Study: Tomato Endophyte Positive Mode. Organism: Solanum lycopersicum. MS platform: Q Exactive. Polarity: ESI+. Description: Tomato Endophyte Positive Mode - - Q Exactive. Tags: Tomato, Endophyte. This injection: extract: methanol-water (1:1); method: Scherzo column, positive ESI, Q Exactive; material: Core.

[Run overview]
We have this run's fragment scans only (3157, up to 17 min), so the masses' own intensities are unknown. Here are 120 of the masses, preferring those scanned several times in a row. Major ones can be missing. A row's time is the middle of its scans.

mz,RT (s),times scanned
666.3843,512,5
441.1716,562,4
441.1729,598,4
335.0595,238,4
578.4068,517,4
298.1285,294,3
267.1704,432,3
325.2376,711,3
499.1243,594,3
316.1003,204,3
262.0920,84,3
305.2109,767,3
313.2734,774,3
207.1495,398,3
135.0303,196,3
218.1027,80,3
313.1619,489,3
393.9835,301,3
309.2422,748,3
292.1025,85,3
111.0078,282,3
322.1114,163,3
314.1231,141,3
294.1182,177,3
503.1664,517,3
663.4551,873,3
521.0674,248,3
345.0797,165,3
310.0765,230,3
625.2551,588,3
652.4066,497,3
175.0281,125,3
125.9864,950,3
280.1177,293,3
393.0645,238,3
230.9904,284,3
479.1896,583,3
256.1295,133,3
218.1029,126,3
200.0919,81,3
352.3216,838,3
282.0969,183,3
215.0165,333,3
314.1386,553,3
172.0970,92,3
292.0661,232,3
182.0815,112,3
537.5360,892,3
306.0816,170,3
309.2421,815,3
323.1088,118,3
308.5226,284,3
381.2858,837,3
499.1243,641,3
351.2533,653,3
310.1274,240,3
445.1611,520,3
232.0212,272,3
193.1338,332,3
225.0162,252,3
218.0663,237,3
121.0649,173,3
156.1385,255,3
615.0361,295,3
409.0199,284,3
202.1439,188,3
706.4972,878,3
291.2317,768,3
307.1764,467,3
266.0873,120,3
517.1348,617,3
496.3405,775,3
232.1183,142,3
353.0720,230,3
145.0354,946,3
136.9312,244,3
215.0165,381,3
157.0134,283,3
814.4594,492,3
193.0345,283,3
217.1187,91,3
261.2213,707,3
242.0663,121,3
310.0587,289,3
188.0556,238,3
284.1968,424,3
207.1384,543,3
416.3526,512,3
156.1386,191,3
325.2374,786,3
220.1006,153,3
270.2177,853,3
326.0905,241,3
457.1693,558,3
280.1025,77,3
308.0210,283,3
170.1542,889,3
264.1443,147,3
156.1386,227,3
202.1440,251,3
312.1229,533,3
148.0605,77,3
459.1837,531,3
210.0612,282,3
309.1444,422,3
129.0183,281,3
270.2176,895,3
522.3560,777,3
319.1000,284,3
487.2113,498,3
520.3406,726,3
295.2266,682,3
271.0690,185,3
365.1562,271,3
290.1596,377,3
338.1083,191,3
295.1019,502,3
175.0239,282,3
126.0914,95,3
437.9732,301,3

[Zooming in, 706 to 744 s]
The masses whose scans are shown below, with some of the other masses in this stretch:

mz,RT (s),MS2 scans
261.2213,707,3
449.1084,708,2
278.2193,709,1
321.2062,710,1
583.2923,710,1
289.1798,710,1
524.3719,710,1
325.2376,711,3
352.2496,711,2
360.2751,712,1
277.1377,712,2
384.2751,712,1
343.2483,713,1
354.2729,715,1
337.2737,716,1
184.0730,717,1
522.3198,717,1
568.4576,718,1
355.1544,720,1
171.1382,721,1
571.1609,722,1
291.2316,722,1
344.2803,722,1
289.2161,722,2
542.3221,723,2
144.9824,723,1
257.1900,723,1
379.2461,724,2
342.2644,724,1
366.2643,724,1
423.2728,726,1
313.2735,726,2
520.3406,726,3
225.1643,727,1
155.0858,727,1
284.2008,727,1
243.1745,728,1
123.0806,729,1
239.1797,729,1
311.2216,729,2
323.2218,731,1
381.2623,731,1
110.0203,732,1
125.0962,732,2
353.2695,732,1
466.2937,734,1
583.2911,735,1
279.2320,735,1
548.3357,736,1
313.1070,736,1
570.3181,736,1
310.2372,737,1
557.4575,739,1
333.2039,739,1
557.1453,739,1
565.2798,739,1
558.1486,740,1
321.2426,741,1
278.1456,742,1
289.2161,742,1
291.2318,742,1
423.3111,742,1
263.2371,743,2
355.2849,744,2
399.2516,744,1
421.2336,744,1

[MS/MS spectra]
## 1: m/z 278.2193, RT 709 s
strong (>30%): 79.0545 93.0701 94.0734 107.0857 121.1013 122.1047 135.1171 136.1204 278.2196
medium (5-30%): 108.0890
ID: Ion formula C18H29O2+; adduct and structure open. Likely class: Fatty Acyls. The selected precursor is its M+1 isotope peak.

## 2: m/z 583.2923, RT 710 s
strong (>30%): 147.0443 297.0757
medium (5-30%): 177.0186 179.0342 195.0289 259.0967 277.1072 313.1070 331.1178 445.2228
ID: Tentative composition C33H43O9+.
Assigned peaks: 445.2228 = C25H33O7+; 331.1178 = C18H19O6+; 313.1070 = C18H17O5+; 297.0757 = C17H13O5+; 277.1072 = C15H17O5+; 259.0967 = C15H15O4+; 195.0289 = C9H7O5+; 179.0342 = C9H7O4+; 177.0186 = C9H5O4+; 147.0443 = C9H7O2+

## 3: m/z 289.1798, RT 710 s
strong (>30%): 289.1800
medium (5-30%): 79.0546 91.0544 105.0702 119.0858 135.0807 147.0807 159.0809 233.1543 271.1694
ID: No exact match. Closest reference: Prostaglandin A1, CCCCCC(O)C=CC1C=CC(=O)C1CCCCCCC(=O)O ([M+H-H2O]+ 319.2268), shifted by -30.0470 (-C2H6). Ion formula C18H25O3+. The formula is firmer than the structure.
Assigned peaks: 289.1800 = C18H25O3+ precursor; 271.1694 = C18H23O2+ (loss of H2O); 159.0809 = C11H11O+; 147.0807 = C10H11O+; 135.0807 = C9H11O+; 119.0858 = C9H11+; 105.0702 = C8H9+; 91.0544 = C7H7+; 79.0546 = C6H7+

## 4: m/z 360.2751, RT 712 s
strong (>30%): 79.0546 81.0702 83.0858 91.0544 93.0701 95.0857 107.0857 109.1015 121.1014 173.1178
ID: Tentatively the lipid FA 18:2;O3 methyl ester (C19H34O5, [M+NH4]+).
Assigned peaks: 173.1178 = C9H17O3+; 121.1014 = C9H13+; 109.1015 = C8H13+; 107.0857 = C8H11+; 95.0857 = C7H11+; 93.0701 = C7H9+; 91.0544 = C7H7+; 83.0858 = C6H11+; 81.0702 = C6H9+; 79.0546 = C6H7+

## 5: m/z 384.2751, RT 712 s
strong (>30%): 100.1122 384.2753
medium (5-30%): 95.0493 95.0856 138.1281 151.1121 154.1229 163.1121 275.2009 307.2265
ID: Tentative composition C21H38NO5+.
Assigned peaks: 384.2753 = C21H38NO5+ precursor; 307.2265 = C19H31O3+ (loss of C2H7NO2); 275.2009 = C18H27O2+; 163.1121 = C11H15O+; 154.1229 = C9H16NO+; 151.1121 = C10H15O+; 138.1281 = C9H16N+; 100.1122 = C6H14N+; 95.0856 = C7H11+; 95.0493 = C6H7O+

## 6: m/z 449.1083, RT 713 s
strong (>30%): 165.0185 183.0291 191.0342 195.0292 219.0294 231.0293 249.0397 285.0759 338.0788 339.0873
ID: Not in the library, but it fragments like Hemiphloin (O=C1CC(c2ccc(O)cc2)Oc2cc(O)c(C3OC(CO)C(O)C(O)C3O)c(O)c21) offset by +13.9793 = +O -H2. Formula C21H20O11, [M+H]+. The link is tentative.
Assigned peaks: 339.0873 = C19H15O6+; 285.0759 = C16H13O5+; 249.0397 = C12H9O6+; 231.0293 = C12H7O5+; 219.0294 = C11H7O5+; 195.0292 = C9H7O5+; 191.0342 = C10H7O4+; 183.0291 = C8H7O5+; 165.0185 = C8H5O4+

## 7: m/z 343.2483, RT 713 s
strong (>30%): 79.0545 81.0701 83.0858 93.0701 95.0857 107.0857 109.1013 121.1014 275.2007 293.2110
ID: Elutes with scan 4, and together they fit one molecule, C19H34O5, as [M+NH4]+ there and [M+H]+ here. So this ion is probably C19H35O5+.
Assigned peaks: 293.2110 = C18H29O3+; 275.2007 = C18H27O2+; 121.1014 = C9H13+; 109.1013 = C8H13+; 107.0857 = C8H11+; 95.0857 = C7H11+; 93.0701 = C7H9+; 83.0858 = C6H11+; 81.0701 = C6H9+; 79.0545 = C6H7+

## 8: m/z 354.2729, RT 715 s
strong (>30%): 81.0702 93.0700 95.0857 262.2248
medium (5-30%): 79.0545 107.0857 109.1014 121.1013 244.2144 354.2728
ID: Ion formula C21H37O4+; adduct and structure open. The selected precursor is its M+1 isotope peak.

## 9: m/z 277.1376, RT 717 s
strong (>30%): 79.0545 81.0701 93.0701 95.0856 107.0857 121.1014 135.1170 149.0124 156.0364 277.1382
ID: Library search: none. Formula: undetermined. Fragments with one fitting formula: 135.1170 C10H15+, 121.1014 C9H13+, 107.0857 C8H11+, 95.0856 C7H11+, 93.0701 C7H9+, 81.0701 C6H9+, 79.0545 C6H7+.

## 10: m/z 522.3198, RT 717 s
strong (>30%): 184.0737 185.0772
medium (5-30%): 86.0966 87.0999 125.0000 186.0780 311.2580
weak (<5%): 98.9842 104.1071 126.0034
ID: Ion C25H49NO8P+, likely [M+H]+ of C25H48NO8P; structure open. Likely class: Glycerophospholipids.
Assigned peaks: 311.2580 = C19H35O3+; 184.0737 = C5H15NO4P+; 125.0000 = C2H6O4P+; 86.0966 = C5H12N+

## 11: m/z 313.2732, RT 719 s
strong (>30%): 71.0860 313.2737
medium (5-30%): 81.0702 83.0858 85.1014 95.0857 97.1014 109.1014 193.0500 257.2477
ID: Probably MG 16:0, C19H38O4, as [M+H-H2O]+.
Assigned peaks: 313.2737 = C19H37O3+ precursor; 257.2477 = C16H33O2+ (loss of C3H4O); 109.1014 = C8H13+; 97.1014 = C7H13+; 95.0857 = C7H11+; 85.1014 = C6H13+; 83.0858 = C6H11+; 81.0702 = C6H9+; 71.0860 = C5H11+

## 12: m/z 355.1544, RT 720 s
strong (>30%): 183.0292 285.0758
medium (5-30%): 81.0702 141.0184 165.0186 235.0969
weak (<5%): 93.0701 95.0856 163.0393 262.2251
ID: Tentatively CC(C)=CCCc1c(O)cc(O)c2c1OC(c1ccc(O)cc1)CC2=O or a related isomer (C21H22O5, [M+H]+). Likely class: Flavonoids.
Assigned peaks: 285.0758 = C16H13O5+ (loss of C5H10); 235.0969 = C13H15O4+; 183.0292 = C8H7O5+; 165.0186 = C8H5O4+; 141.0184 = C6H5O4+; 95.0856 = C7H11+; 93.0701 = C7H9+; 81.0702 = C6H9+
Candidates for C21H22O5 [M+H]+, with the chance of each: CC(C)=CCCc1c(O)cc(O)c2c1OC(c1ccc(O)cc1)CC2=O: 0.26; CC(C)=CCCc1c(O)cc2c(c1O)C(=O)CC(c1ccc(O)cc1)O2 (in silico): 0.03; none of these: 0.71

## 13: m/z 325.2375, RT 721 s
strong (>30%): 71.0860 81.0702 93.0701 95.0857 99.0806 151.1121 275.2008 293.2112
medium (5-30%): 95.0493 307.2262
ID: Appears at about the same time as scan 4, and the two masses fit one molecule, C19H34O5, as [M+NH4]+ there and [M+H-H2O]+ here. Without that clue: Tentatively the lipid FA 18:3;O2 methyl ester (C19H32O4, [M+H]+).
Assigned peaks: 307.2262 = C19H31O3+ (loss of H2O); 293.2112 = C18H29O3+ (loss of CH4O); 275.2008 = C18H27O2+; 151.1121 = C10H15O+; 99.0806 = C6H11O+; 95.0857 = C7H11+; 95.0493 = C6H7O+; 93.0701 = C7H9+; 81.0702 = C6H9+; 71.0860 = C5H11+

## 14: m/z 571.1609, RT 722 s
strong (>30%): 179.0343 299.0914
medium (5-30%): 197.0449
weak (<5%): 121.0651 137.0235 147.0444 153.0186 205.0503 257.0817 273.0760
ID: Tentative composition C32H27O10+.
Assigned peaks: 299.0914 = C17H15O5+; 197.0449 = C9H9O5+; 179.0343 = C9H7O4+

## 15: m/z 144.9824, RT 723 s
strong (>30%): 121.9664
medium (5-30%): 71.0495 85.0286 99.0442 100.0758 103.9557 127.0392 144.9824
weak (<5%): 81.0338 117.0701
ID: Likely inorganic or metal-containing ion. A better scan would help confirm this.

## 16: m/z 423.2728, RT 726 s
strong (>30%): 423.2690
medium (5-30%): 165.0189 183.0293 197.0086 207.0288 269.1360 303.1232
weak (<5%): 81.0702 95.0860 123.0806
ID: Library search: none. Formula: undetermined. Fragments with one fitting formula: 123.0806 C8H11O+, 95.0860 C7H11+, 81.0702 C6H9+.

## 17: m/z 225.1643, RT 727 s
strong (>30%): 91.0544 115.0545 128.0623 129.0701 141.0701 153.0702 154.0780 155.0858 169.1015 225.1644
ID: Ion formula C17H21+; adduct and structure open.
Assigned peaks: 225.1644 = C17H21+ precursor; 169.1015 = C13H13+ (loss of C4H8); 155.0858 = C12H11+ (loss of C5H10); 154.0780 = C12H10+•; 153.0702 = C12H9+ (loss of C5H12); 141.0701 = C11H9+ (loss of C6H12); 129.0701 = C10H9+ (loss of C7H12); 128.0623 = C10H8+•; 115.0545 = C9H7+; 91.0544 = C7H7+

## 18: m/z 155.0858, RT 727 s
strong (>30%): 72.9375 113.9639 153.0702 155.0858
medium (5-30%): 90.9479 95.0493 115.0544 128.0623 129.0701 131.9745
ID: Ion formula C12H11+; adduct and structure open. Possibly formed in the source.

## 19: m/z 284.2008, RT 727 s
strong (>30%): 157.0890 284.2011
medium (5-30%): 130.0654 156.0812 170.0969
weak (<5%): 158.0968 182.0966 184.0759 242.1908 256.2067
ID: Ion C19H26NO+, likely [M+H]+ of C19H25NO; structure open.
Assigned peaks: 284.2011 = C19H26NO+ precursor; 256.2067 = C18H26N+ (loss of CO); 242.1908 = C17H24N+ (loss of C2H2O); 184.0759 = C12H10NO+; 182.0966 = C13H12N+; 170.0969 = C12H12N+; 158.0968 = C11H12N+; 157.0890 = C11H11N+•; 156.0812 = C11H10N+; 130.0654 = C9H8N+

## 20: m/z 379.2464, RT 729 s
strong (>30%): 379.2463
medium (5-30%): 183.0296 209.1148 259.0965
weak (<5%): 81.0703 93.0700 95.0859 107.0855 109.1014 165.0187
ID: Ion C20H36NaO5+, likely [M+Na]+ of C20H36O5; structure open. A better scan would help confirm this.
Assigned peaks: 379.2463 = C20H36NaO5+ precursor; 209.1148 = C10H18NaO3+; 109.1014 = C8H13+; 107.0855 = C8H11+; 95.0859 = C7H11+; 93.0700 = C7H9+; 81.0703 = C6H9+

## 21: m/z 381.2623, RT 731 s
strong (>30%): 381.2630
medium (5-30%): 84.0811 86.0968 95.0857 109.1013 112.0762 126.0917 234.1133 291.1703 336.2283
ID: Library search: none. Formula: undetermined. Fragments with one fitting formula: 126.0917 C7H12NO+, 112.0762 C6H10NO+, 109.1013 C8H13+, 95.0857 C7H11+, 86.0968 C5H12N+, 84.0811 C5H10N+. Commonly read as 86.0968 (leucine or isoleucine immonium), 84.0811 (lysine or pipecolate immonium), though other structures fit.

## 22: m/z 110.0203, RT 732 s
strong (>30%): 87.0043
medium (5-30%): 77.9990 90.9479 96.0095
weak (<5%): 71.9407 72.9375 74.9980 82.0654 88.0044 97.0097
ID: Likely inorganic or metal-containing ion.

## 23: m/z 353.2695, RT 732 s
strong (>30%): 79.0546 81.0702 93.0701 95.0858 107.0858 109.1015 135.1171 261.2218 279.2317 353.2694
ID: Tentatively the lipid MG 18:3 (C21H36O4, [M+H]+).
Assigned peaks: 353.2694 = C21H37O4+ precursor; 279.2317 = C18H31O2+ (loss of C3H6O2); 261.2218 = C18H29O+ (loss of C3H8O3); 135.1171 = C10H15+; 109.1015 = C8H13+; 107.0858 = C8H11+; 95.0858 = C7H11+; 93.0701 = C7H9+; 81.0702 = C6H9+; 79.0546 = C6H7+

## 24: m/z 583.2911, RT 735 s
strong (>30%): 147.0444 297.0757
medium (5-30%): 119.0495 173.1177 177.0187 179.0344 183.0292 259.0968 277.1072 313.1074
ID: Tentative composition C33H43O9+.
Assigned peaks: 313.1074 = C18H17O5+; 297.0757 = C17H13O5+; 277.1072 = C15H17O5+; 259.0968 = C15H15O4+; 183.0292 = C8H7O5+; 179.0344 = C9H7O4+; 177.0187 = C9H5O4+; 173.1177 = C9H17O3+; 147.0444 = C9H7O2+; 119.0495 = C8H7O+

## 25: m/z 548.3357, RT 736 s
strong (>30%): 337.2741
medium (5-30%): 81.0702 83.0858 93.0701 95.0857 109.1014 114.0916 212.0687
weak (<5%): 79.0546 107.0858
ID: Ion C27H51NO8P+, likely [M+H]+ of C27H50NO8P; structure open. Likely class: Glycerophospholipids.
Assigned peaks: 337.2741 = C21H37O3+; 212.0687 = C6H15NO5P+; 114.0916 = C6H12NO+; 109.1014 = C8H13+; 95.0857 = C7H11+; 93.0701 = C7H9+; 83.0858 = C6H11+; 81.0702 = C6H9+; 79.0546 = C6H7+
Candidates for C27H50NO8P [M+H]+, with the chance of each: CCCCCC=CCC=CCCCCCCCC(=O)OCC(O)COP(=O)(O)OCCNC(=O)CCC: 0.47; none of these: 0.53

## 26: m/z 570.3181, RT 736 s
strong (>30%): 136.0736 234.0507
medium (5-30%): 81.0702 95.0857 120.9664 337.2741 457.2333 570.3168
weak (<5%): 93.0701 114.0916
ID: Elutes with scan 25, and together they fit one molecule, C27H50NO8P, as [M+H]+ there and [M+Na]+ here. Tentatively CCCCCC=CCC=CCCCCCCCC(=O)OCC(O)COP(=O)(O)OCCNC(=O)CCC or a related isomer (C27H50NO8P, [M+Na]+). Likely class: Glycerophospholipids.
Assigned peaks: 570.3168 = C27H50NNaO8P+ precursor; 457.2333 = C21H39NaO7P+; 337.2741 = C21H37O3+; 234.0507 = C6H14NNaO5P+; 136.0736 = C6H11NNaO+; 114.0916 = C6H12NO+; 95.0857 = C7H11+; 93.0701 = C7H9+; 81.0702 = C6H9+

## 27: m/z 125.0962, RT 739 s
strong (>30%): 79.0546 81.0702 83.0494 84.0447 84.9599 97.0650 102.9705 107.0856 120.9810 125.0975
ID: Ion C8H13O+, likely [M+H]+ of C8H12O; structure open.

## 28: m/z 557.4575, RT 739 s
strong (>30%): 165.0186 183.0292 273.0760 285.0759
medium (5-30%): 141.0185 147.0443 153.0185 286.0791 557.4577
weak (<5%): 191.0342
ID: Ion formula C36H61O4+; adduct and structure open. A better scan would help confirm this. Some main peaks are unassigned, so the spectrum may be mixed.

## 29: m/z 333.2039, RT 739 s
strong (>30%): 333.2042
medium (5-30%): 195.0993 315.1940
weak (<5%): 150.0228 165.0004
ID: Ion formula C18H30NaO4+; adduct and structure open.
Assigned peaks: 333.2042 = C18H30NaO4+ precursor; 315.1940 = C18H28NaO3+ (loss of H2O); 195.0993 = C9H16NaO3+

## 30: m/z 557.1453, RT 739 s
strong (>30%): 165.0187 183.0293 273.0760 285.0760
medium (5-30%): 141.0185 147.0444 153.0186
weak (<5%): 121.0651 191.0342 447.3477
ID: Ion formula C31H25O10+; adduct and structure open.
Assigned peaks: 285.0760 = C16H13O5+; 273.0760 = C15H13O5+; 191.0342 = C10H7O4+; 183.0293 = C8H7O5+; 165.0187 = C8H5O4+; 153.0186 = C7H5O4+; 147.0444 = C9H7O2+; 141.0185 = C6H5O4+

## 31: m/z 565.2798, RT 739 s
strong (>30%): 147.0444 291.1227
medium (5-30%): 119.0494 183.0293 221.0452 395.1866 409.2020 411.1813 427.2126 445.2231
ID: Ion C33H41O8+, likely [M+H]+ of C33H40O8; structure open.
Assigned peaks: 445.2231 = C25H33O7+; 427.2126 = C25H31O6+; 411.1813 = C24H27O6+; 409.2020 = C25H29O5+; 395.1866 = C24H27O5+; 291.1227 = C16H19O5+; 221.0452 = C11H9O5+; 183.0293 = C8H7O5+; 147.0444 = C9H7O2+; 119.0494 = C8H7O+

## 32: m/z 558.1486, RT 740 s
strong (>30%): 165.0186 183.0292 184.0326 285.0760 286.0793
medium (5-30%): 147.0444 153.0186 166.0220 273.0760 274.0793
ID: Tentative composition C31H25O10+. The selected precursor is its M+1 isotope peak.

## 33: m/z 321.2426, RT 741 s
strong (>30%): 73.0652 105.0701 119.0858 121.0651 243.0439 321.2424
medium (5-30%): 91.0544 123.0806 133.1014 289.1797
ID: Ion C20H33O3+, likely [M+H]+ of C20H32O3; structure open.
Assigned peaks: 321.2424 = C20H33O3+ precursor; 133.1014 = C10H13+; 123.0806 = C8H11O+; 121.0651 = C8H9O+; 119.0858 = C9H11+; 105.0701 = C8H9+; 91.0544 = C7H7+; 73.0652 = C4H9O+

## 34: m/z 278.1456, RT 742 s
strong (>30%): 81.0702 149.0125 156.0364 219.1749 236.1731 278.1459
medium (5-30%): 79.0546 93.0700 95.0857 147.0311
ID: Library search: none. Formula: undetermined.

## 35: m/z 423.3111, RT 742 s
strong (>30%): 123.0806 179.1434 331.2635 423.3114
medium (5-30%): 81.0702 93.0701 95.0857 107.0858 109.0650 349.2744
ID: Ion formula C25H43O5+; adduct and structure open.
Assigned peaks: 423.3114 = C25H43O5+ precursor; 349.2744 = C22H37O3+ (loss of C3H6O2); 331.2635 = C22H35O2+ (loss of C3H8O3); 179.1434 = C12H19O+; 123.0806 = C8H11O+; 109.0650 = C7H9O+; 107.0858 = C8H11+; 95.0857 = C7H11+; 93.0701 = C7H9+; 81.0702 = C6H9+

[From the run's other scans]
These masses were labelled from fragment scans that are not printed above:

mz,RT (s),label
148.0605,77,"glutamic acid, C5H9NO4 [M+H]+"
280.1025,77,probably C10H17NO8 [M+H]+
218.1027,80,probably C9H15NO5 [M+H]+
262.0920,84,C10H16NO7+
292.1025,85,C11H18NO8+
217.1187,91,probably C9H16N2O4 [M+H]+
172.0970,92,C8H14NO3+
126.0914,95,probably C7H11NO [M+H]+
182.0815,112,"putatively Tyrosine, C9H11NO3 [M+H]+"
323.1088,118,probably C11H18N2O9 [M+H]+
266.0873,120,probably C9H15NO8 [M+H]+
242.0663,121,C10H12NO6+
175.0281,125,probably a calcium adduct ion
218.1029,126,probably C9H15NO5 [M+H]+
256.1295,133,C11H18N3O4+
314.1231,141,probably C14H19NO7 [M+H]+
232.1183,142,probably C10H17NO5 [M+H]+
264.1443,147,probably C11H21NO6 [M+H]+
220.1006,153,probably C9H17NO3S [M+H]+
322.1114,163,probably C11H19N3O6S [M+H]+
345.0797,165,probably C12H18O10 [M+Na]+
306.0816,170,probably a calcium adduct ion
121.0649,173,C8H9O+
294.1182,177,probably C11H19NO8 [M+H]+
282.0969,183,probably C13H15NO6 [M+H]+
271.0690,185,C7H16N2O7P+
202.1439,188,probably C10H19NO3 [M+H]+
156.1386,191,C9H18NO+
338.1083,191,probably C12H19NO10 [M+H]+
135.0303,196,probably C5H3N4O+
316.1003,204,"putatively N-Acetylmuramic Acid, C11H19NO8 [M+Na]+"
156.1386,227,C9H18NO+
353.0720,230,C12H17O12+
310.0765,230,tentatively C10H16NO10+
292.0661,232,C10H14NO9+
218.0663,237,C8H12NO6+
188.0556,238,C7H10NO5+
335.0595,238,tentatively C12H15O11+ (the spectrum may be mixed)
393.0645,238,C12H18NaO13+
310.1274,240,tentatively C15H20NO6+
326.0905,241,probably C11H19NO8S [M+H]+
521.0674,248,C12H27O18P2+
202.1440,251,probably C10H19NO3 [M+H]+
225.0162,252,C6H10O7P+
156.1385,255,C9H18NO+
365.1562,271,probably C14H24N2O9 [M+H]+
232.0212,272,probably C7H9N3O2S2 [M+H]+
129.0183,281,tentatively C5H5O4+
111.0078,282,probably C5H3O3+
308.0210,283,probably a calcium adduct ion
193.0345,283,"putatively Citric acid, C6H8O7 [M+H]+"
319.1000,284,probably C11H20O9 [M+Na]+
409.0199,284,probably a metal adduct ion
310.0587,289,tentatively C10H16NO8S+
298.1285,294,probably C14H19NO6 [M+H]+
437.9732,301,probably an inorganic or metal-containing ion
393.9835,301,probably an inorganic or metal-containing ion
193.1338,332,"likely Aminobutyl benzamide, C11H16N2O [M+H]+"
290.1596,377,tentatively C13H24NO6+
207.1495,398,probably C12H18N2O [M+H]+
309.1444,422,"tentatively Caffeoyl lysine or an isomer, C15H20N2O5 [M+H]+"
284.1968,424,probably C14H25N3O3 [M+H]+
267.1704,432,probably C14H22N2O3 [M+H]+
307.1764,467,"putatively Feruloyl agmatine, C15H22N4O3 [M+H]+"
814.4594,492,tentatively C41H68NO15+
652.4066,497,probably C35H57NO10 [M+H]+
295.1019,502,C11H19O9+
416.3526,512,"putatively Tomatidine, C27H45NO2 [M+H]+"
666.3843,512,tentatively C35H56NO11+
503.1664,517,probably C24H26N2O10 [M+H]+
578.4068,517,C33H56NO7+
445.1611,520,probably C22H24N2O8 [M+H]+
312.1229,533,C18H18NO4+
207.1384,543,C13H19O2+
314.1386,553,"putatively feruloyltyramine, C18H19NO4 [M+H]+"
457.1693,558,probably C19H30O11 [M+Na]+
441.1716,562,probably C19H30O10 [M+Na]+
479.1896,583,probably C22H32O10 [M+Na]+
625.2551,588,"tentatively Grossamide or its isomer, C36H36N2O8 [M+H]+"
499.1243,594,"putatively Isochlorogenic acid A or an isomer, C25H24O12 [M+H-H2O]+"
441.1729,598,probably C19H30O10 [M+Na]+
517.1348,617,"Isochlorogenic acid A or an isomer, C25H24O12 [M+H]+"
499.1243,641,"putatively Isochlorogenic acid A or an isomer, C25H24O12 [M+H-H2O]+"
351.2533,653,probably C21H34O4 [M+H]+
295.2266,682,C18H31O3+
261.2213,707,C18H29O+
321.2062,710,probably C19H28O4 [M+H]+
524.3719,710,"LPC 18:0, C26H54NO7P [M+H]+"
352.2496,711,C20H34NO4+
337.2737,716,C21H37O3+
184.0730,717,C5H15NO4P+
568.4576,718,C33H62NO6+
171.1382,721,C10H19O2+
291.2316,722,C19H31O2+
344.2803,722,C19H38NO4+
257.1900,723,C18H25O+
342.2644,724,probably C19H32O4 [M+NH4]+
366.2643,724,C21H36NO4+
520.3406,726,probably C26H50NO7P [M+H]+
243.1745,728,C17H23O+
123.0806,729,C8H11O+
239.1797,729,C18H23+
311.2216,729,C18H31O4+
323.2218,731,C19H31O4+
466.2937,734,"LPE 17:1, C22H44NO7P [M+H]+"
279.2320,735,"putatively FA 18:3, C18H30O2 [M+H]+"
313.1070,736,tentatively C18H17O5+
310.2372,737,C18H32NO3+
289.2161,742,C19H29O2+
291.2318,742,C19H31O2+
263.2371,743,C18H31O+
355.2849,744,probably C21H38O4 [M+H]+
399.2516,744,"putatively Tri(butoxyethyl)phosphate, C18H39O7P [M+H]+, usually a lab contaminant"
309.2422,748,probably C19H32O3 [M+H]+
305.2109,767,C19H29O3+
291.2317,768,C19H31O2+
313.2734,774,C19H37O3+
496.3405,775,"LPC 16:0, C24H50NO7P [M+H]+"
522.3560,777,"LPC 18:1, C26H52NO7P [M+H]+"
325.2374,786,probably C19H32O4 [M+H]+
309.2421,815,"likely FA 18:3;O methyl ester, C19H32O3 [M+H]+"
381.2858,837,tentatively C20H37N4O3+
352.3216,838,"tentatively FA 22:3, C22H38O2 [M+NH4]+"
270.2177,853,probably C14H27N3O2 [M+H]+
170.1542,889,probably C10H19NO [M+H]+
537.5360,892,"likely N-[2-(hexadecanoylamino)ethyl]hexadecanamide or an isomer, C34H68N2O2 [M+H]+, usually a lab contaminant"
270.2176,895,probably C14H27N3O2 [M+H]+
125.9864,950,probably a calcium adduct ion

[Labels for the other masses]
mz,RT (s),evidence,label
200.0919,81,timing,probably [M+H-H2O]+ of the molecule that gives 218.1027 (C9H15NO5)
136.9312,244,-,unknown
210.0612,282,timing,probably [M+NH4]+ of the molecule that gives 193.0345 (putatively Citric acid)
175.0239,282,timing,probably [M+H-H2O]+ of the molecule that gives 193.0345 (putatively Citric acid)
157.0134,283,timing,probably [M+H-2H2O]+ of the molecule that gives 193.0345 (putatively Citric acid)
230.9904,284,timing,probably [M+K]+ of the molecule that gives 193.0345 (putatively Citric acid)
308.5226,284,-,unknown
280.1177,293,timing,probably [M+H-H2O]+ of the molecule that gives 298.1285 (C14H19NO6)
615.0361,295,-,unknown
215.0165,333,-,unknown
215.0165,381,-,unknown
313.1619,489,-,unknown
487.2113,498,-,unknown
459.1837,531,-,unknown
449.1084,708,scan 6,probably C21H20O11 [M+H]+
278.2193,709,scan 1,perhaps an isotope peak of C18H29O2+
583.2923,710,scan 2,tentatively C33H43O9+
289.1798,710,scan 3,C18H25O3+
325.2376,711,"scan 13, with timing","tentatively FA 18:3;O2 methyl ester, C19H32O4 [M+H]+, though it may just be [M+H-H2O]+ of the molecule that gives 360.2751 (tentatively FA 18:2;O3 methyl ester)"
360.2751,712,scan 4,"tentatively FA 18:2;O3 methyl ester, C19H34O5 [M+NH4]+"
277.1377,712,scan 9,unknown
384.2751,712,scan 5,tentatively C21H38NO5+
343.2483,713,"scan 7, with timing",probably [M+H]+ of the molecule that gives 360.2751 (tentatively FA 18:2;O3 methyl ester)
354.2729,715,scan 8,perhaps an isotope peak of C21H37O4+
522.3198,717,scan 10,probably C25H48NO8P [M+H]+
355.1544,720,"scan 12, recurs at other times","tentatively CC(C)=CCCc1c(O)cc(O)c2c1OC(c1ccc(O)cc1)CC2=O or an isomer, C21H22O5 [M+H]+ (perhaps background, or a peak's tail)"
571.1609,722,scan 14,tentatively C32H27O10+
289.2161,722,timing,probably [M+H-2H2O]+ of the molecule that gives 342.2644 (C19H32O4)
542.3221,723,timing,probably [M+Na]+ of the molecule that gives 520.3406 (C26H50NO7P)
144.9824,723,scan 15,probably an inorganic or metal-containing ion
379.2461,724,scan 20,probably C20H36O5 [M+Na]+
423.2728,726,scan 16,unknown
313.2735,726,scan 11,"likely MG 16:0, C19H38O4 [M+H-H2O]+"
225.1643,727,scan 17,C17H21+
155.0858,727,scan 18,probably C12H11+
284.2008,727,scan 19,probably C19H25NO [M+H]+
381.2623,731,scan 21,unknown
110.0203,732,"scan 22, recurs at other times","probably an inorganic or metal-containing ion (perhaps background, or a peak's tail)"
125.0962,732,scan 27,probably C8H12O [M+H]+
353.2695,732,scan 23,"tentatively MG 18:3, C21H36O4 [M+H]+"
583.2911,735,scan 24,tentatively C33H43O9+
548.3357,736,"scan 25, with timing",probably [M+H]+ of the molecule that gives 570.3181 (C27H50NO8P)
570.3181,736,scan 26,"tentatively CCCCCC=CCC=CCCCCCCCC(=O)OCC(O)COP(=O)(O)OCCNC(=O)CCC or an isomer, C27H50NO8P [M+Na]+"
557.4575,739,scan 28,probably C36H61O4+ (the spectrum may be mixed)
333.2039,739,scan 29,C18H30NaO4+
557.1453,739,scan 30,C31H25O10+
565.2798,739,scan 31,probably C33H40O8 [M+H]+
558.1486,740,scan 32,perhaps an isotope peak of C31H25O10+
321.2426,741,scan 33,probably C20H32O3 [M+H]+
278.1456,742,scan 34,unknown
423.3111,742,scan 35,C25H43O5+
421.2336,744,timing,"probably [M+Na]+ of the molecule that gives 399.2516 (putatively Tri(butoxyethyl)phosphate), usually a lab contaminant"
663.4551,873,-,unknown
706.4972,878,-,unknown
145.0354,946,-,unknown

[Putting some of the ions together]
- At 80 s, 2 masses probably come from one molecule, C9H15NO5: 218.1027 [M+H]+ and 200.0919 [M+H-H2O]+.
- At 283 s, 5 masses probably come from one molecule, putatively Citric acid (C6H8O7): 193.0345 [M+H]+, 210.0612 [M+NH4]+, 230.9904 [M+K]+, 175.0239 [M+H-H2O]+ and 157.0134 [M+H-2H2O]+.
- At 294 s, 2 masses probably come from one molecule, C14H19NO6: 298.1285 [M+H]+ and 280.1177 [M+H-H2O]+.
- At 712 s, 2 masses probably come from one molecule, tentatively FA 18:2;O3 methyl ester (C19H34O5): 360.2751 [M+NH4]+ and 343.2483 [M+H]+.
- At 724 s, 2 masses probably come from one molecule, C19H32O4: 342.2644 [M+NH4]+ and 289.2161 [M+H-2H2O]+.
- At 726 s, 2 masses probably come from one molecule, C26H50NO7P: 520.3406 [M+H]+ and 542.3221 [M+Na]+.
- At 736 s, 2 masses probably come from one molecule, tentatively CCCCCC=CCC=CCCCCCCCC(=O)OCC(O)COP(=O)(O)OCCNC(=O)CCC or an isomer (C27H50NO8P): 570.3181 [M+Na]+ and 548.3357 [M+H]+.
- At 744 s, 2 masses probably come from one molecule, putatively Tri(butoxyethyl)phosphate (C18H39O7P), usually a lab contaminant: 399.2516 [M+H]+ and 421.2336 [M+Na]+.